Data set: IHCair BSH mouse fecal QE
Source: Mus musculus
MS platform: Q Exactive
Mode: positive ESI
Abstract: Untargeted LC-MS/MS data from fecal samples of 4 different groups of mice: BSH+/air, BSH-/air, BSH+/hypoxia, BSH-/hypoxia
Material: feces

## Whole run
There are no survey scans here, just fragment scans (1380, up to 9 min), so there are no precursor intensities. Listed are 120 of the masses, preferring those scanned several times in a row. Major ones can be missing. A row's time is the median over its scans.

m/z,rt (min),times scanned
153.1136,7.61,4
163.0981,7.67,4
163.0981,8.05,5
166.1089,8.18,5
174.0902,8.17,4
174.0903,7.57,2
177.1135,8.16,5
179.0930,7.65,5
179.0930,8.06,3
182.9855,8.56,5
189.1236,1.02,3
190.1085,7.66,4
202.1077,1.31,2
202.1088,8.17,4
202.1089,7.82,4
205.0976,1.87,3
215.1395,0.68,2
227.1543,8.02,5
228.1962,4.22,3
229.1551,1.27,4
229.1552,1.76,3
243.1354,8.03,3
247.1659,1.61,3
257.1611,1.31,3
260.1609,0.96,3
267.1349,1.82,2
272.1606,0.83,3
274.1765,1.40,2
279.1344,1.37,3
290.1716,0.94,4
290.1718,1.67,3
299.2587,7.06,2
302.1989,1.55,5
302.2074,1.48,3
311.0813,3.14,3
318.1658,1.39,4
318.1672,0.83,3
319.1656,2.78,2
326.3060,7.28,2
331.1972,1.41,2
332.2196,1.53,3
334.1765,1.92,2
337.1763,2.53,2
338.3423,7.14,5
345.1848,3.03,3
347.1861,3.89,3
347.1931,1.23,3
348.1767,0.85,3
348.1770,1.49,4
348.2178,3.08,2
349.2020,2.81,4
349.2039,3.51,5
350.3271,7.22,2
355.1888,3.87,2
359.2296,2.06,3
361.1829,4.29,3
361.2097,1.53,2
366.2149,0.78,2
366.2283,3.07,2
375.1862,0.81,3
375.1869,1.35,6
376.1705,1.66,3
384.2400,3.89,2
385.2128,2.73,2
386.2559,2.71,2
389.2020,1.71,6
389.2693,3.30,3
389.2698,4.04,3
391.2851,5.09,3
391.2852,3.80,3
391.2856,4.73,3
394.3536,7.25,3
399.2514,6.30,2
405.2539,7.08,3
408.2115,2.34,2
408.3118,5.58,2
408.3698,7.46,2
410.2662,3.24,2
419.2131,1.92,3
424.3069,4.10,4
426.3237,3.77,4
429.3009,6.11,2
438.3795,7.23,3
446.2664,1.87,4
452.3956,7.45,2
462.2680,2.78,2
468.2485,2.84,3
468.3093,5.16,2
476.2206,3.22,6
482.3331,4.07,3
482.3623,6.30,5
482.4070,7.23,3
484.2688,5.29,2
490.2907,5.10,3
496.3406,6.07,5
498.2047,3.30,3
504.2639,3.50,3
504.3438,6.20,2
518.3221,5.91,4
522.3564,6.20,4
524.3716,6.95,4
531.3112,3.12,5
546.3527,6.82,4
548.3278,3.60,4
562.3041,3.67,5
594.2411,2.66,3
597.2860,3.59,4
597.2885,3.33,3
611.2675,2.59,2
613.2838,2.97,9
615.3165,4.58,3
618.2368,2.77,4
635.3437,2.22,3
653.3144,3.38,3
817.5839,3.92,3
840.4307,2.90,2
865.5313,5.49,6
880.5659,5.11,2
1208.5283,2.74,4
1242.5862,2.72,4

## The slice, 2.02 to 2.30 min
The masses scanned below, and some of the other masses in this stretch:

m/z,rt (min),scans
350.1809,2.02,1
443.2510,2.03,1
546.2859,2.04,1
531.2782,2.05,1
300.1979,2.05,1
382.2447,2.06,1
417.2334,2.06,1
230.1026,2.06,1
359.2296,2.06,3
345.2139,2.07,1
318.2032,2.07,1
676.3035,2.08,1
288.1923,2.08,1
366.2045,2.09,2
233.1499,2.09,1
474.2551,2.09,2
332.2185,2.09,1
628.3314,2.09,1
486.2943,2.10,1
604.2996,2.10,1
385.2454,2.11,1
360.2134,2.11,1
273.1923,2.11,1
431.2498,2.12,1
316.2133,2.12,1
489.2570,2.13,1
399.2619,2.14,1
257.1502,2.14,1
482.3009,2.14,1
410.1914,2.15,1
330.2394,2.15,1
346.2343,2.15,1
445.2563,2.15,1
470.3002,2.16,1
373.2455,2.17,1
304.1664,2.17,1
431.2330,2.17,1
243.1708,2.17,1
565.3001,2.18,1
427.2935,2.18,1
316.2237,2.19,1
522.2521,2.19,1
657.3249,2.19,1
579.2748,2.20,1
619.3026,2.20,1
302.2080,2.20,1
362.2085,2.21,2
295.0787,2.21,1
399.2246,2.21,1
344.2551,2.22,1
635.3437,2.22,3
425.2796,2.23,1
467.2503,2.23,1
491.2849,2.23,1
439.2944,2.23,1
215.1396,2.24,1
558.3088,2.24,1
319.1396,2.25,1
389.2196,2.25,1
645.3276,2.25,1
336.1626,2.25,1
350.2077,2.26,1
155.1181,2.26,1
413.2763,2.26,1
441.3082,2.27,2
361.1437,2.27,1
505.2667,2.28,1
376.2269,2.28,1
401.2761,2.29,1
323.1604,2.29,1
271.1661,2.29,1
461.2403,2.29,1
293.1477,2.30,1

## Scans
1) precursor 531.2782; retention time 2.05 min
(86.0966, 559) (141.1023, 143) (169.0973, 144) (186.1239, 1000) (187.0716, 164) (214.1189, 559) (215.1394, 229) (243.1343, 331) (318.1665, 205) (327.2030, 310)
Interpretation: Ranked ion formulas (unconfirmed): C22H39N6O9+, score 0.12. By mass alone: 169.0973 C8H13N2O2+, 141.1023 C7H13N2O+, 86.0966 C5H12N+. Often a marker: 86.0966 (leucine or isoleucine immonium); isomers are possible.

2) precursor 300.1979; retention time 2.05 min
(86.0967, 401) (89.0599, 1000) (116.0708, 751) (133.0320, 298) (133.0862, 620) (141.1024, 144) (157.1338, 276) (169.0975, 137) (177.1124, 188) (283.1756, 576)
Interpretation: By mass alone: 116.0708 C5H10NO2+, 89.0599 C4H9O2+, 86.0967 C5H12N+. Often a marker: 89.0599 (polyethylene glycol unit), 86.0967 (leucine or isoleucine immonium); isomers are possible.

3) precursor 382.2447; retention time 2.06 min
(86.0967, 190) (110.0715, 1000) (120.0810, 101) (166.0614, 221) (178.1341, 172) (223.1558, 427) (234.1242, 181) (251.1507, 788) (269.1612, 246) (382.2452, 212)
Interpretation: Assigned ions: 269.1612 C12H21N4O3+, 251.1507 C12H19N4O2+, 223.1558 C11H19N4O+, 166.0614 C7H8N3O2+, 110.0715 C5H8N3+, 86.0967 C5H12N+. Tentatively CCC(C)C(N)C(=O)NC(Cc1cnc[nH]1)C(=O)NC(CC(C)C)C(=O)O or a related isomer (C18H31N5O4, [M+H]+). Confidence 0.52. Class: Polypeptides.

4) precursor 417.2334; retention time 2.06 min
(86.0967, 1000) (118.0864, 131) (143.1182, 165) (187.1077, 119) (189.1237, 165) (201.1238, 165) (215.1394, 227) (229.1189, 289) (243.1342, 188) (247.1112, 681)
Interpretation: Peaks explained: 229.1189 C10H17N2O4+, 86.0967 C5H12N+. C18H33N4O7+; most likely C18H32N4O7 as [M+H]+. No structure assigned. Confidence 0.84.

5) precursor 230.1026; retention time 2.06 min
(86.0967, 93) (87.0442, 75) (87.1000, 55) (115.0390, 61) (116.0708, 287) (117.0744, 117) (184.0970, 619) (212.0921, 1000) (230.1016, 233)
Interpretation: Fragment formulas: 212.0921 C10H14NO4+, 184.0970 C9H14NO3+. [M+H]+ of C10H15NO5, probably 1-(4-carboxybutanoyl)pyrrolidine-2-carboxylic acid, O=C(O)CCCC(=O)N1CCCC1C(=O)O. Confidence 0.71. Class: Carboxylic acids and derivatives.
Possible structures for C10H15NO5 [M+H]+ (probability):
- 0.71 1-(4-carboxybutanoyl)pyrrolidine-2-carboxylic acid, O=C(O)CCCC(=O)N1CCCC1C(=O)O
- 0.03 1-[(3R)-3-carboxybutanoyl]pyrrolidine-2-carboxylic acid, CC(CC(=O)N1CCCC1C(=O)O)C(=O)O
- 0.26 none of these

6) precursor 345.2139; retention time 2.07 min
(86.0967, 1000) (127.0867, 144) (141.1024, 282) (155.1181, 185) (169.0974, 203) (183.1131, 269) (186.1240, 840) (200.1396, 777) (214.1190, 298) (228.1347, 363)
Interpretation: Fragments: 228.1347 C10H18N3O3+, 200.1396 C9H18N3O2+, 186.1240 C8H16N3O2+, 86.0967 C5H12N+. C15H29N4O5+; most likely C15H28N4O5 as [M+H]+. No structure assigned. Confidence 0.96.

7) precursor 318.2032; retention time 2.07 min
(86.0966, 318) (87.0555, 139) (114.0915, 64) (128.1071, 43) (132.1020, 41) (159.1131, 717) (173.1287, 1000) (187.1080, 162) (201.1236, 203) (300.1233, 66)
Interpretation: Fragments: 201.1236 C9H17N2O3+, 173.1287 C8H17N2O2+, 159.1131 C7H15N2O2+, 86.0966 C5H12N+. C14H28N3O5+; most likely C14H27N3O5 as [M+H]+. No structure assigned. Confidence 0.98. Class: Carboxylic acids and derivatives.
Possible structures for C14H27N3O5 [M+H]+ (probability):
- 0.20 Ser-Val-Ile, CCC(C)C(NC(=O)C(NC(=O)C(N)CO)C(C)C)C(=O)O
- 0.15 Ser-Val-Leu, CC(C)CC(NC(=O)C(NC(=O)C(N)CO)C(C)C)C(=O)O
- 0.07 Ser-Leu-Val, CC(C)CC(NC(=O)C(N)CO)C(=O)NC(C(=O)O)C(C)C
- 0.58 none of these

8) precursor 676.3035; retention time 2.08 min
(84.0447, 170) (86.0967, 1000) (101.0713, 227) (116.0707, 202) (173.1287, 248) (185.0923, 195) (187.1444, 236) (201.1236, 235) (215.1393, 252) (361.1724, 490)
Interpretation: By mass alone: 173.1287 C8H17N2O2+, 116.0707 C5H10NO2+, 101.0713 C4H9N2O+, 86.0967 C5H12N+, 84.0447 C4H6NO+. Often a marker: 86.0967 (leucine or isoleucine immonium), 84.0447 (glutamate or glutamine fragment); isomers are possible.

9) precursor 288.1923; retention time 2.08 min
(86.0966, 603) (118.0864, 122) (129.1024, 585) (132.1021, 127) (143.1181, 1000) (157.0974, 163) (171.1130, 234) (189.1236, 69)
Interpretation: C13H26N3O4+; most likely C13H25N3O4 as [M+H]+. No structure assigned. Confidence 0.98.
Possible structures for C13H25N3O4 [M+H]+ (probability):
- 0.23 Gly-Ile-Val, CCC(C)C(NC(=O)CN)C(=O)NC(C(=O)O)C(C)C
- 0.07 Gly-Leu-Val, CC(C)CC(NC(=O)CN)C(=O)NC(C(=O)O)C(C)C
- 0.70 none of these

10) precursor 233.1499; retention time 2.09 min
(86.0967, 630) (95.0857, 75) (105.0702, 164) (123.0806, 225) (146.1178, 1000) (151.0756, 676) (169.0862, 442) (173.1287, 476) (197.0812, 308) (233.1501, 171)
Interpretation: Assigned product ions: 173.1287 C8H17N2O2+, 169.0862 C9H13O3+, 151.0756 C9H11O2+, 146.1178 C7H16NO2+, 123.0806 C8H11O+, 86.0967 C5H12N+. Ion formula C10H21N2O4+; adduct and structure open. Confidence 0.99. Class: Carboxylic acids and derivatives.

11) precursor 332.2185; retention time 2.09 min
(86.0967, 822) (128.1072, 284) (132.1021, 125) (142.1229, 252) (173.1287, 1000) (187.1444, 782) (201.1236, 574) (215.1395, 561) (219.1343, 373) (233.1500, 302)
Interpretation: Fragments: 201.1236 C9H17N2O3+, 187.1444 C9H19N2O2+, 173.1287 C8H17N2O2+, 86.0967 C5H12N+. C15H30N3O5+; most likely C15H29N3O5 as [M+H]+. No structure assigned. Confidence 0.99. Class: Polypeptides.
Possible structures for C15H29N3O5 [M+H]+ (probability):
- 0.08 Val-Thr-Ile, CCC(C)C(NC(=O)C(NC(=O)C(N)C(C)C)C(C)O)C(=O)O
- 0.06 Val-Thr-Leu, CC(C)CC(NC(=O)C(NC(=O)C(N)C(C)C)C(C)O)C(=O)O
- 0.86 none of these

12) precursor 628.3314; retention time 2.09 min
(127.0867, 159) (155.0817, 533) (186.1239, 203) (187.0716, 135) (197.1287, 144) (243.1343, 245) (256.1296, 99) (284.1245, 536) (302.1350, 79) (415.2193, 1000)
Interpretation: C27H46N7O10+; most likely C27H45N7O10 as [M+H]+. No structure assigned. Confidence 0.97.
Possible structures for C27H45N7O10 [M+H]+ (probability):
- 0.08 CCC(C)C(NC(=O)C(CCC(=O)O)NC(=O)CNC(=O)C1CCCN1C(=O)C(NC(=O)C(N)CC(N)=O)C(C)C)C(=O)O (in silico)
- 0.03 CC(C)CC(NC(=O)C(CCC(=O)O)NC(=O)CNC(=O)C1CCCN1C(=O)C(NC(=O)C(N)CC(N)=O)C(C)C)C(=O)O (in silico)
- 0.89 none of these

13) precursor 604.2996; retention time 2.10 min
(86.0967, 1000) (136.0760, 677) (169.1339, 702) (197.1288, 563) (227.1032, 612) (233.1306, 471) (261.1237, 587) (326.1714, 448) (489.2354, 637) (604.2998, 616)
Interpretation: Fragments: 489.2354 C24H33N4O7+, 169.1339 C9H17N2O+, 136.0760 C8H10NO+, 86.0967 C5H12N+. [M+H]+ of C29H41N5O9; probably beta-casochemotide-1, CC(C)C(NC(=O)C1CCCN1C(=O)C(N)Cc1ccc(O)cc1)C(=O)NC(CCC(=O)O)C(=O)N1CCCC1C(=O)O or a near isomer. Confidence 0.74. Class: Polypeptides.

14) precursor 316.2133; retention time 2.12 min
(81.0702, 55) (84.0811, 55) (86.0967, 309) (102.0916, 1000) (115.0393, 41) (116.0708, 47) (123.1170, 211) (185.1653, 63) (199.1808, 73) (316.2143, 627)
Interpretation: C16H30NO5+; most likely C16H29NO5 as [M+H]+. No structure assigned. This scan alone may not settle the call. Confidence 0.80.
Possible structures for C16H29NO5 [M+H]+ (probability):
- 0.09 COC(=O)CCC(=O)OCCN1C(C)(C)CC(O)CC1(C)C
- 0.03 CC1(C)CC(OC(=O)CCCC(=O)O)CC(C)(C)N1CCO (in silico)
- 0.88 none of these

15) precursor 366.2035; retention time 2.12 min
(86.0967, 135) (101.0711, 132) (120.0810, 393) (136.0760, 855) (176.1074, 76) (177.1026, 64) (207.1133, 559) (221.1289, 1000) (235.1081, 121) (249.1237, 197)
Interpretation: Fragment formulas: 249.1237 C13H17N2O3+, 221.1289 C12H17N2O2+, 207.1133 C11H15N2O2+, 136.0760 C8H10NO+, 120.0810 C8H10N+, 86.0967 C5H12N+. Tentatively Ala-Tyr-Ile, CCC(C)C(NC(=O)C(Cc1ccc(O)cc1)NC(=O)C(C)N)C(=O)O or a related isomer (C18H27N3O5, [M+H]+). Confidence 0.51.

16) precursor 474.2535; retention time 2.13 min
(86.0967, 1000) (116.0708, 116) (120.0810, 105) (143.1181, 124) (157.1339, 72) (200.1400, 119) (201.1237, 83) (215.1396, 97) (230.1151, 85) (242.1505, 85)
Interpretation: By mass alone: 157.1339 C8H17N2O+, 143.1181 C7H15N2O+, 120.0810 C8H10N+, 116.0708 C5H10NO2+, 86.0967 C5H12N+. Often a marker: 86.0967 (leucine or isoleucine immonium); isomers are possible.

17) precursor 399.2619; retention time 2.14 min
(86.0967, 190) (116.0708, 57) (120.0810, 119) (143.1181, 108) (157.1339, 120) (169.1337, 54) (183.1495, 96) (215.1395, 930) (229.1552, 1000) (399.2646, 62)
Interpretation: Fragments: 229.1552 C11H21N2O3+, 215.1395 C10H19N2O3+, 157.1339 C8H17N2O+, 143.1181 C7H15N2O+, 120.0810 C8H10N+, 86.0967 C5H12N+. Tentatively CCC(C)C(NC(=O)C1CCCN1C(=O)C(NC(=O)C(C)N)C(C)C)C(=O)O or a related isomer (C19H34N4O5, [M+H]+). Confidence 0.51.
Possible structures for C19H34N4O5 [M+H]+ (probability):
- 0.18 CCC(C)C(NC(=O)C1CCCN1C(=O)C(NC(=O)C(C)N)C(C)C)C(=O)O
- 0.82 none of these

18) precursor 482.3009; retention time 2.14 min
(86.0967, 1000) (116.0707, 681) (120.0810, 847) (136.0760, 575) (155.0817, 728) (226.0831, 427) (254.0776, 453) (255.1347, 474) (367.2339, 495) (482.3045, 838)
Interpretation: By mass alone: 155.0817 C7H11N2O2+, 136.0760 C8H10NO+, 120.0810 C8H10N+, 116.0707 C5H10NO2+, 86.0967 C5H12N+. Often a marker: 136.0760 (tyrosine immonium), 120.0810 (phenylalanine immonium), 86.0967 (leucine or isoleucine immonium); isomers are possible.

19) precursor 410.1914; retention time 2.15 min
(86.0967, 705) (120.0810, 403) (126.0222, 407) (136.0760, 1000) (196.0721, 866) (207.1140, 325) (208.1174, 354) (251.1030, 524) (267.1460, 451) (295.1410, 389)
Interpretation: By mass alone: 136.0760 C8H10NO+, 120.0810 C8H10N+, 86.0967 C5H12N+. Often a marker: 136.0760 (tyrosine immonium), 120.0810 (phenylalanine immonium); isomers are possible.

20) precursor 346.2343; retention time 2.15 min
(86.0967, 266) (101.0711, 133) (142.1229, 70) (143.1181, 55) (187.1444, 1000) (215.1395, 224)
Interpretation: Fragment formulas: 187.1444 C9H19N2O2+, 86.0967 C5H12N+. C16H32N3O5+; most likely C16H31N3O5 as [M+H]+. No structure assigned. Confidence 0.97. Class: Polypeptides.
Possible structures for C16H31N3O5 [M+H]+ (probability):
- 0.13 Thr-Ile-Ile, CCC(C)C(NC(=O)C(NC(=O)C(N)C(C)O)C(C)CC)C(=O)O
- 0.07 Thr-Ile-Leu, CCC(C)C(NC(=O)C(N)C(C)O)C(=O)NC(CC(C)C)C(=O)O
- 0.05 Thr-Leu-Ile, CCC(C)C(NC(=O)C(CC(C)C)NC(=O)C(N)C(C)O)C(=O)O
- 0.75 none of these

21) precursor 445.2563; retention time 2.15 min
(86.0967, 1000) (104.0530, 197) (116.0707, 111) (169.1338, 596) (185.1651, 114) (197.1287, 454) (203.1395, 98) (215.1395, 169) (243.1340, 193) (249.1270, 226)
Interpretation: Ranked ion formulas (unconfirmed): C22H33N6O4+, score 0.22. By mass alone: 169.1338 C9H17N2O+, 116.0707 C5H10NO2+, 86.0967 C5H12N+. Often a marker: 86.0967 (leucine or isoleucine immonium); isomers are possible.

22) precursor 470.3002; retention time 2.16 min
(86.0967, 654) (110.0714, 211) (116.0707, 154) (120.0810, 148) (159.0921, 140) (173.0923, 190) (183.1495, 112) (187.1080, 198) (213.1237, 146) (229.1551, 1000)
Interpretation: Fragments: 229.1551 C11H21N2O3+, 86.0967 C5H12N+. C22H40N5O6+; most likely C22H39N5O6 as [M+H]+. No structure assigned. Confidence 0.76.

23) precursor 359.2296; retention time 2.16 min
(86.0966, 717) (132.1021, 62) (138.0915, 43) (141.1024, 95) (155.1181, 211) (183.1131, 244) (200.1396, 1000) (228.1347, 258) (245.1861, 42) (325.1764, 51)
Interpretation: Fragment formulas: 228.1347 C10H18N3O3+, 200.1396 C9H18N3O2+, 183.1131 C9H15N2O2+, 155.1181 C8H15N2O+, 141.1024 C7H13N2O+, 86.0966 C5H12N+. Tentatively Asn-Leu-Ile, CCC(C)C(NC(=O)C(CC(C)C)NC(=O)C(N)CC(N)=O)C(=O)O or a related isomer (C16H30N4O5, [M+H]+). Confidence 0.52. Class: Polypeptides.

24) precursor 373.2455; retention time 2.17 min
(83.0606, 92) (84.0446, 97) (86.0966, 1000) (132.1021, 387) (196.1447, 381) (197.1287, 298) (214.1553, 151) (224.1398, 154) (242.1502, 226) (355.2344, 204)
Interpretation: Assigned ions: 355.2344 C17H31N4O4+, 242.1502 C11H20N3O3+, 197.1287 C10H17N2O2+, 196.1447 C10H18N3O+, 132.1021 C6H14NO2+, 86.0966 C5H12N+. Tentatively Gln-Leu-Ile, CCC(C)C(NC(=O)C(CC(C)C)NC(=O)C(N)CCC(N)=O)C(=O)O or a related isomer (C17H32N4O5, [M+H]+). Confidence 0.51. Class: Carboxylic acids and derivatives.

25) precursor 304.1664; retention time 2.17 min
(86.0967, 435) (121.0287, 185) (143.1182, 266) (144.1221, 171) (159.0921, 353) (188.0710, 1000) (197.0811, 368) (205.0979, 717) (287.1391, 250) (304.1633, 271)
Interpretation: Fragment formulas: 287.1391 C16H19N2O3+, 205.0979 C11H13N2O2+, 188.0710 C11H10NO2+, 159.0921 C10H11N2+, 143.1182 C7H15N2O+, 86.0967 C5H12N+. Tentatively Val-trp, CC(C)C(N)C(=O)NC(Cc1c[nH]c2ccccc12)C(=O)O or a related isomer (C16H21N3O3, [M+H]+). Confidence 0.57. Class: Carboxylic acids and derivatives.

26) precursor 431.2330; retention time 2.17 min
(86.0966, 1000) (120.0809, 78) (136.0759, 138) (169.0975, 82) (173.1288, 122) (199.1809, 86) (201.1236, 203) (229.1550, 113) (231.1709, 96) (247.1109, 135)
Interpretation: Ranked ion formulas (unconfirmed): C19H35N4O5S+, score 0.25. By mass alone: 173.1288 C8H17N2O2+, 169.0975 C8H13N2O2+, 136.0759 C8H10NO+, 120.0809 C8H10N+, 86.0966 C5H12N+. Often a marker: 86.0966 (leucine or isoleucine immonium); isomers are possible.

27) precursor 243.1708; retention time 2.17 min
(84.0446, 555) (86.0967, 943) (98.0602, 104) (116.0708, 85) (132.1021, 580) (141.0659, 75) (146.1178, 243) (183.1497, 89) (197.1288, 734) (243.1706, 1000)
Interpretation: Peaks explained: 197.1288 C10H17N2O2+, 146.1178 C7H16NO2+, 132.1021 C6H14NO2+, 98.0602 C5H8NO+, 86.0967 C5H12N+, 84.0446 C4H6NO+. Ion formula probably C12H23N2O3+. Confidence 0.83.

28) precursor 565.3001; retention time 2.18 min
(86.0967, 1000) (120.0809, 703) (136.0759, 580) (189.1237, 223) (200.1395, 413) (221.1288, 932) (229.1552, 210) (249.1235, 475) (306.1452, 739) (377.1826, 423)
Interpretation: Assigned product ions: 306.1452 C15H20N3O4+, 221.1288 C12H17N2O2+, 86.0967 C5H12N+. C26H41N6O8+; most likely C26H40N6O8 as [M+H]+. No structure assigned. Confidence 0.88. Class: Polypeptides.

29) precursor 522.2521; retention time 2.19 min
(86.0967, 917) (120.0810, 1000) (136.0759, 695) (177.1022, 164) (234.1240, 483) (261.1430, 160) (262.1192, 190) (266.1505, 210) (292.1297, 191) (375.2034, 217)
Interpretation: By mass alone: 136.0759 C8H10NO+, 120.0810 C8H10N+, 86.0967 C5H12N+. Often a marker: 136.0759 (tyrosine immonium), 120.0810 (phenylalanine immonium), 86.0967 (leucine or isoleucine immonium); isomers are possible.

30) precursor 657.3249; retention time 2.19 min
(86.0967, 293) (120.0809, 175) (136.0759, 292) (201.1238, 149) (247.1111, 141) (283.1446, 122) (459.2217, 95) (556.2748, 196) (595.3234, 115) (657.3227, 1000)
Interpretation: C30H46N6NaO9+; most likely C30H46N6O9 as [M+Na]+. No structure assigned. This ion alone may not settle the call. Confidence 0.87.

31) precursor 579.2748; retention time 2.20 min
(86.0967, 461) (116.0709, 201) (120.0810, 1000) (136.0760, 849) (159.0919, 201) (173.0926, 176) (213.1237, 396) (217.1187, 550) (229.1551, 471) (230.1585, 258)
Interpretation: By mass alone: 159.0919 C10H11N2+, 136.0760 C8H10NO+, 120.0810 C8H10N+, 116.0709 C5H10NO2+, 86.0967 C5H12N+. Often a marker: 159.0919 (tryptophan immonium), 136.0760 (tyrosine immonium), 120.0810 (phenylalanine immonium); isomers are possible.

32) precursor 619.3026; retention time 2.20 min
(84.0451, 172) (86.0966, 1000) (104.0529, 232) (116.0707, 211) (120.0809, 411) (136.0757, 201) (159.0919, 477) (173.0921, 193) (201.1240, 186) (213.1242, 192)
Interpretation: By mass alone: 173.0921 C7H13N2O3+, 159.0919 C10H11N2+, 120.0809 C8H10N+, 116.0707 C5H10NO2+, 86.0966 C5H12N+. Often a marker: 159.0919 (tryptophan immonium), 120.0809 (phenylalanine immonium), 86.0966 (leucine or isoleucine immonium); isomers are possible.

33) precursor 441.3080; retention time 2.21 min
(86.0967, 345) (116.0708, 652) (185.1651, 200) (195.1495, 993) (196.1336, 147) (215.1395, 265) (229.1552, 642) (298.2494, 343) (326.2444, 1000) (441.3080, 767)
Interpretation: Fragments: 326.2444 C17H32N3O3+, 298.2494 C16H32N3O2+, 229.1552 C11H21N2O3+, 195.1495 C11H19N2O+, 116.0708 C5H10NO2+, 86.0967 C5H12N+. C22H41N4O5+; most likely C22H40N4O5 as [M+H]+. No structure assigned. Confidence 0.75.

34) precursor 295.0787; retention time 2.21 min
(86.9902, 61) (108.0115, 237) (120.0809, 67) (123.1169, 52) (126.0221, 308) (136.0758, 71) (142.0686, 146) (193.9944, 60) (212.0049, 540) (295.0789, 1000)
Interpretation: Fragment formulas: 212.0049 C5H10NO4S2+, 126.0221 C2H8NO3S+, 108.0115 C2H6NO2S+. C10H19N2O4S2+; most likely C10H18N2O4S2 as [M+H]+. No structure assigned. Confidence 0.71.
Possible structures for C10H18N2O4S2 [M+H]+ (probability):
- 0.50 CCC(C)C1=NC(C(=O)NCCS(=O)(=O)O)CS1
- 0.50 none of these

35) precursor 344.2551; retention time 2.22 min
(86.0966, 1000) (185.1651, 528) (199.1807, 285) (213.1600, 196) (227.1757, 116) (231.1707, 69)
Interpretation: Fragments: 185.1651 C10H21N2O+, 86.0966 C5H12N+. Tentatively Val-Leu-Ile, CCC(C)C(NC(=O)C(CC(C)C)NC(=O)C(N)C(C)C)C(=O)O or a related isomer (C17H33N3O4, [M+H]+). Confidence 0.51. Class: Polypeptides.

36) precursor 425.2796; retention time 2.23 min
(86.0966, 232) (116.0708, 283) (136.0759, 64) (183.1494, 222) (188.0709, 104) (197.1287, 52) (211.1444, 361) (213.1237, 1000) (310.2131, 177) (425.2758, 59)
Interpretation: Ranked ion formulas (unconfirmed): C26H37N2O3+, score 0.15. By mass alone: 136.0759 C8H10NO+, 116.0708 C5H10NO2+, 86.0966 C5H12N+. Often a marker: 86.0966 (leucine or isoleucine immonium); isomers are possible.

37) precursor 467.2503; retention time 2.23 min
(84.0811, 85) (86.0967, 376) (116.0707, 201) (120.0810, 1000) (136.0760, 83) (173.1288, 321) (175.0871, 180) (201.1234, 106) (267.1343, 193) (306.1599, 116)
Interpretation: C22H35N4O7+; most likely C22H34N4O7 as [M+H]+. No structure assigned. Confidence 0.77. Class: Polypeptides.

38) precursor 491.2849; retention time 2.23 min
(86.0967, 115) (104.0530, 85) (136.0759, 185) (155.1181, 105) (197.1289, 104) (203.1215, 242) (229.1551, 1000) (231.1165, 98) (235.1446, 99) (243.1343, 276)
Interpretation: By mass alone: 155.1181 C8H15N2O+, 136.0759 C8H10NO+, 86.0967 C5H12N+. Often a marker: 136.0759 (tyrosine immonium); isomers are possible.

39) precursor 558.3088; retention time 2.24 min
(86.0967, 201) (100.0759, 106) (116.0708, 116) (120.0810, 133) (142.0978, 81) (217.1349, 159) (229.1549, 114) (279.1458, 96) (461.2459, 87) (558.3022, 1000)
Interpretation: By mass alone: 142.0978 C6H12N3O+, 120.0810 C8H10N+, 116.0708 C5H10NO2+, 100.0759 C5H10NO+, 86.0967 C5H12N+. Often a marker: 120.0810 (phenylalanine immonium), 86.0967 (leucine or isoleucine immonium); isomers are possible.

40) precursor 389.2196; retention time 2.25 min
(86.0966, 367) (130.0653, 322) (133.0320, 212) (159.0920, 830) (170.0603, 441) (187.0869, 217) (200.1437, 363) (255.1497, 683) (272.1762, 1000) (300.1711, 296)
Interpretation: Fragments: 272.1762 C16H22N3O+, 255.1497 C16H19N2O+, 159.0920 C10H11N2+. Tentatively CC(C)CC(NC(=O)C(N)Cc1c[nH]c2ccccc12)C(=O)NC(C)C(=O)O or a related isomer (C20H28N4O4, [M+H]+). Confidence 0.52.
Possible structures for C20H28N4O4 [M+H]+ (probability):
- 0.32 CC(C)CC(NC(=O)C(N)Cc1c[nH]c2ccccc12)C(=O)NC(C)C(=O)O
- 0.05 CCC(C)C(NC(=O)C(N)Cc1c[nH]c2ccccc12)C(=O)NC(C)C(=O)O
- 0.63 none of these

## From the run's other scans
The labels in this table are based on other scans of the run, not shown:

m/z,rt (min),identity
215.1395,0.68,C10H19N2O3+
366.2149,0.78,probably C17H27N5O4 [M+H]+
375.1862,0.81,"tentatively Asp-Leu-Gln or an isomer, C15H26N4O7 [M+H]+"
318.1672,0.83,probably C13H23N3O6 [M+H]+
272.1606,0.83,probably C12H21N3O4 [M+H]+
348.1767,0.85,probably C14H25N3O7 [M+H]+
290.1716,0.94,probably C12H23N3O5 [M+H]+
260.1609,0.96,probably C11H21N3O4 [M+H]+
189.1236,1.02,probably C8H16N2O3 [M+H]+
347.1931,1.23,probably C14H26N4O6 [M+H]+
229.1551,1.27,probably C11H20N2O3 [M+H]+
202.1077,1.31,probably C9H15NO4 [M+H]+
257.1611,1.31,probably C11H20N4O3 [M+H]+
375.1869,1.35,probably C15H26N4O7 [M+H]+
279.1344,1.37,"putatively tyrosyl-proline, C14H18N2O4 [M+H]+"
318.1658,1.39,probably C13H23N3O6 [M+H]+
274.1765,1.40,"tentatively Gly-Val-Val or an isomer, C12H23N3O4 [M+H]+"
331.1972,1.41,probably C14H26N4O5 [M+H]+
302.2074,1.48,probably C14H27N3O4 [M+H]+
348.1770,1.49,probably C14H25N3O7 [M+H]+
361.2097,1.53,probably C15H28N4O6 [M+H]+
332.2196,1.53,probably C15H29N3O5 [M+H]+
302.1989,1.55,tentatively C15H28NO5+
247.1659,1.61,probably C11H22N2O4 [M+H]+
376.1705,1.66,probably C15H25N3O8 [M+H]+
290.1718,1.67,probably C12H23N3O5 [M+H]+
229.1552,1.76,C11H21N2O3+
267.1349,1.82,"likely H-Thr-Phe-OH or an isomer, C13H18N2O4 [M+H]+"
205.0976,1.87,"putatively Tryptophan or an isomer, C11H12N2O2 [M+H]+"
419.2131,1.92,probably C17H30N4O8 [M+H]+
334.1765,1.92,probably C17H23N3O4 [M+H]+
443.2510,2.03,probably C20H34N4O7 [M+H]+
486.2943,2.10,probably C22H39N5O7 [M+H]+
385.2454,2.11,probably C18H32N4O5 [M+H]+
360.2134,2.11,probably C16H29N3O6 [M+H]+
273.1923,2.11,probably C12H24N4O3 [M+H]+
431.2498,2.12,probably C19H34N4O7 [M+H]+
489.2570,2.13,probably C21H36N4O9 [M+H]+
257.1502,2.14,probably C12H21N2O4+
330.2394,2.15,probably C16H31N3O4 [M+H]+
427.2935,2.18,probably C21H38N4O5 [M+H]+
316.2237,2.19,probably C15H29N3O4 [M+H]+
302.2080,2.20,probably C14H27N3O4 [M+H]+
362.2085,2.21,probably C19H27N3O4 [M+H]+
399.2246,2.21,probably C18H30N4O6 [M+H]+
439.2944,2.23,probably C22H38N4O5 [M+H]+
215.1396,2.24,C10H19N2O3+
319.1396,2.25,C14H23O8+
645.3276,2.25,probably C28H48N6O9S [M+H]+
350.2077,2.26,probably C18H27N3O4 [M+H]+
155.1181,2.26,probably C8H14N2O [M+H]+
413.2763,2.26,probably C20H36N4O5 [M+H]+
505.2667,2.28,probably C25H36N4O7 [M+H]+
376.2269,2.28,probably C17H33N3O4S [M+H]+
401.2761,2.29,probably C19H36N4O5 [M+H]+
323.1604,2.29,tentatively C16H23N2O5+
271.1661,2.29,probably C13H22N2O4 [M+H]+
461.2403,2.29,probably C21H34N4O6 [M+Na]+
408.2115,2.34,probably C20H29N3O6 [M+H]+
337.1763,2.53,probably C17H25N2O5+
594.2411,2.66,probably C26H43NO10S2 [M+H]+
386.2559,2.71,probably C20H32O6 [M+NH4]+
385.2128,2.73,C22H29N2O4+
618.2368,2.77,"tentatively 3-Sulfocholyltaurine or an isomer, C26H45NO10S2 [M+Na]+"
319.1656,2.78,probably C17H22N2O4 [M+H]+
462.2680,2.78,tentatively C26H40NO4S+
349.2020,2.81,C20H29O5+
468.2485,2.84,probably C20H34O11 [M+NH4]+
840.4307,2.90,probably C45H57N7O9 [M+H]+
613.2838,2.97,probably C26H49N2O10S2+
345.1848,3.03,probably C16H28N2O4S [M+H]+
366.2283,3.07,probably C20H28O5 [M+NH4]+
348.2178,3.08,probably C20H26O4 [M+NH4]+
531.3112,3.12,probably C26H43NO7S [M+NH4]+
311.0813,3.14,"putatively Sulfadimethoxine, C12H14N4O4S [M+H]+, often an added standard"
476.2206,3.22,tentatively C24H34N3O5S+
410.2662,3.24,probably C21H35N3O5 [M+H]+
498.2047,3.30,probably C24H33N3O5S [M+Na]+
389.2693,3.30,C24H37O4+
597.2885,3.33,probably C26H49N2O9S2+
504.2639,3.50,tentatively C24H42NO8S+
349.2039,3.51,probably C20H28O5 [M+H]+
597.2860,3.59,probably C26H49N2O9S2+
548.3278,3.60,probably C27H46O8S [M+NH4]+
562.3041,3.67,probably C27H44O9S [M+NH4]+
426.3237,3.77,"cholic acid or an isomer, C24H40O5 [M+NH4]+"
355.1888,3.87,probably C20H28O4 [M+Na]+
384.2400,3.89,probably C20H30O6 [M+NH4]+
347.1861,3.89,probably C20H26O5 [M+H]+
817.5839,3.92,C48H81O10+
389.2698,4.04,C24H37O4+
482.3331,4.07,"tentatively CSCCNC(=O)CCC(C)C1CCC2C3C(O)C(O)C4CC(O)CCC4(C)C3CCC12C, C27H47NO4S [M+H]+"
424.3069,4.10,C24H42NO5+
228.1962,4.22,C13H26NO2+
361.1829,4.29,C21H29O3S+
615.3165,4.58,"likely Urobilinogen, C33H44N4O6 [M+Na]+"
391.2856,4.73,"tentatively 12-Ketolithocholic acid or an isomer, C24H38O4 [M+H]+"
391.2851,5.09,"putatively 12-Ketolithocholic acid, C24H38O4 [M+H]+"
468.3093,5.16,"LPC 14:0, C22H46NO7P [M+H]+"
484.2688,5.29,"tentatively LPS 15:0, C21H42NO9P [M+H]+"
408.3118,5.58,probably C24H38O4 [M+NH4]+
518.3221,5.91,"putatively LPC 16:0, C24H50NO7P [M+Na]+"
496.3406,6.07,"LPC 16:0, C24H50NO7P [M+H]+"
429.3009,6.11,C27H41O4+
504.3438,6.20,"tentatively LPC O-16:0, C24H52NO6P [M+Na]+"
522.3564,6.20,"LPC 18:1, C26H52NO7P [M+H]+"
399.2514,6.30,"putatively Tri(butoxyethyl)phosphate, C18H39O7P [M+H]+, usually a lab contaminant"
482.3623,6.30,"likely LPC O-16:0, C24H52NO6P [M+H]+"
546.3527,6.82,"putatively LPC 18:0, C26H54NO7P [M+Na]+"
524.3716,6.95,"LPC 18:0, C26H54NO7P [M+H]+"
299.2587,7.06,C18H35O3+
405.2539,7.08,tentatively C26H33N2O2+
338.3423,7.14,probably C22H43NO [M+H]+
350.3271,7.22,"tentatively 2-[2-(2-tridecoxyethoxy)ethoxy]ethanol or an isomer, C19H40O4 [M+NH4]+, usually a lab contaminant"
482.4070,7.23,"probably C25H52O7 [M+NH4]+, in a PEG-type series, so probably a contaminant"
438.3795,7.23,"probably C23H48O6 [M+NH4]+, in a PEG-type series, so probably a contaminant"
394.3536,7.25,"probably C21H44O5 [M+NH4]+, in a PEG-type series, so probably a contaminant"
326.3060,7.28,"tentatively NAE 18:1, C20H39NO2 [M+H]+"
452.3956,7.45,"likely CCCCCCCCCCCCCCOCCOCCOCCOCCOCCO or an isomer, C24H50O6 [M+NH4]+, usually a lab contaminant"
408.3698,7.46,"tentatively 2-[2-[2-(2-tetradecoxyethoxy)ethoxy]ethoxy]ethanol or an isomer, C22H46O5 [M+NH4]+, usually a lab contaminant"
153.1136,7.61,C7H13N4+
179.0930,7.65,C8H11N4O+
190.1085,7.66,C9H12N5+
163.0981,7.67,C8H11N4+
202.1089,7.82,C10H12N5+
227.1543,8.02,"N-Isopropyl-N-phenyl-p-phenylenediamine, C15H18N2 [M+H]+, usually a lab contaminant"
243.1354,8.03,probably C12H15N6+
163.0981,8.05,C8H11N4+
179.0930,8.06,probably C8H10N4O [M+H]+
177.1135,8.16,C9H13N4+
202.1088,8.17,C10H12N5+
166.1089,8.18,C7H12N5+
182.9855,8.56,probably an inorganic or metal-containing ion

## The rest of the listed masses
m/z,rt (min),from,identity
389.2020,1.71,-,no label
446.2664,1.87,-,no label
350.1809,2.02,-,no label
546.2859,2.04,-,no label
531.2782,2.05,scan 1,no label
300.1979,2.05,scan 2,no label
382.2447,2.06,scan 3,"tentatively CCC(C)C(N)C(=O)NC(Cc1cnc[nH]1)C(=O)NC(CC(C)C)C(=O)O or an isomer, C18H31N5O4 [M+H]+"
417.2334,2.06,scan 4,probably C18H32N4O7 [M+H]+
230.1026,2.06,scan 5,"likely 1-(4-carboxybutanoyl)pyrrolidine-2-carboxylic acid, C10H15NO5 [M+H]+"
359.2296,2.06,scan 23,"tentatively Asn-Leu-Ile or an isomer, C16H30N4O5 [M+H]+"
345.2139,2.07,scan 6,probably C15H28N4O5 [M+H]+
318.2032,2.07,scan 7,probably C14H27N3O5 [M+H]+
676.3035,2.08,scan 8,no label
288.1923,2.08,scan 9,probably C13H25N3O4 [M+H]+
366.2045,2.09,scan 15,"tentatively Ala-Tyr-Ile or an isomer, C18H27N3O5 [M+H]+"
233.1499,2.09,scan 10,C10H21N2O4+
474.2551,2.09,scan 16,no label
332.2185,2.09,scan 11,probably C15H29N3O5 [M+H]+
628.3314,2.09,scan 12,probably C27H45N7O10 [M+H]+
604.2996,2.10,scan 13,"likely beta-casochemotide-1 or an isomer, C29H41N5O9 [M+H]+"
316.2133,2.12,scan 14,probably C16H29NO5 [M+H]+
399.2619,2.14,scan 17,"tentatively CCC(C)C(NC(=O)C1CCCN1C(=O)C(NC(=O)C(C)N)C(C)C)C(=O)O or an isomer, C19H34N4O5 [M+H]+"
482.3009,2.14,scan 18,no label
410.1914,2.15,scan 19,no label
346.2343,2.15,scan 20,probably C16H31N3O5 [M+H]+
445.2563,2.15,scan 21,no label
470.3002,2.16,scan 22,probably C22H39N5O6 [M+H]+
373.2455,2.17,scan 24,"tentatively Gln-Leu-Ile or an isomer, C17H32N4O5 [M+H]+"
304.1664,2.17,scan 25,"tentatively Val-trp or an isomer, C16H21N3O3 [M+H]+"
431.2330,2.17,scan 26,no label
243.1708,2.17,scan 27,tentatively C12H23N2O3+
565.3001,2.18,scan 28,probably C26H40N6O8 [M+H]+
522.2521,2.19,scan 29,no label
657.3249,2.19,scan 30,probably C30H46N6O9 [M+Na]+
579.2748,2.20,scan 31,no label
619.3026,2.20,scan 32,no label
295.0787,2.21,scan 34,probably C10H18N2O4S2 [M+H]+
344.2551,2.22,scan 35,"tentatively Val-Leu-Ile or an isomer, C17H33N3O4 [M+H]+"
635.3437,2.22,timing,probably [M+H]+ of the molecule that gives 657.3249 (C30H46N6O9)
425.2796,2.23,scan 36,no label
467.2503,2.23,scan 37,probably C22H34N4O7 [M+H]+
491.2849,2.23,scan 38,no label
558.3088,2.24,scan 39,no label
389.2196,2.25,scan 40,"tentatively CC(C)CC(NC(=O)C(N)Cc1c[nH]c2ccccc12)C(=O)NC(C)C(=O)O or an isomer, C20H28N4O4 [M+H]+"
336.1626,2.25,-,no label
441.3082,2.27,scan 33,probably C22H40N4O5 [M+H]+
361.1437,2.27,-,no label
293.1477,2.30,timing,probably [M+Na]+ of the molecule that gives 271.1661 (C13H22N2O4)
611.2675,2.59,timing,probably [M+NH4]+ of the molecule that gives 594.2411 (C26H43NO10S2)
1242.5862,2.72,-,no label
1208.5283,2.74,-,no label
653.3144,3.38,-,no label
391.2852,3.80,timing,probably [M+H-H2O]+ of the molecule that gives 426.3237 (cholic acid or an isomer)
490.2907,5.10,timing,probably [M+Na]+ of the molecule that gives 468.3093 (LPC 14:0)
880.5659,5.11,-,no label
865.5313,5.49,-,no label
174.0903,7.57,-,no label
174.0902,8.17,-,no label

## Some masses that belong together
- At 2.19 min, 2 masses probably come from one molecule, C30H46N6O9: 657.3249 [M+Na]+ and 635.3437 [M+H]+.
- At 2.29 min, 2 masses probably come from one molecule, C13H22N2O4: 271.1661 [M+H]+ and 293.1477 [M+Na]+.
- At 2.66 min, 2 masses probably come from one molecule, C26H43NO10S2: 594.2411 [M+H]+ and 611.2675 [M+NH4]+.
- At 3.77 min, 2 masses probably come from one molecule, cholic acid or an isomer (C24H40O5): 426.3237 [M+NH4]+ and 391.2852 [M+H-H2O]+.
- At 5.16 min, 2 masses probably come from one molecule, LPC 14:0 (C22H46NO7P): 468.3093 [M+H]+ and 490.2907 [M+Na]+.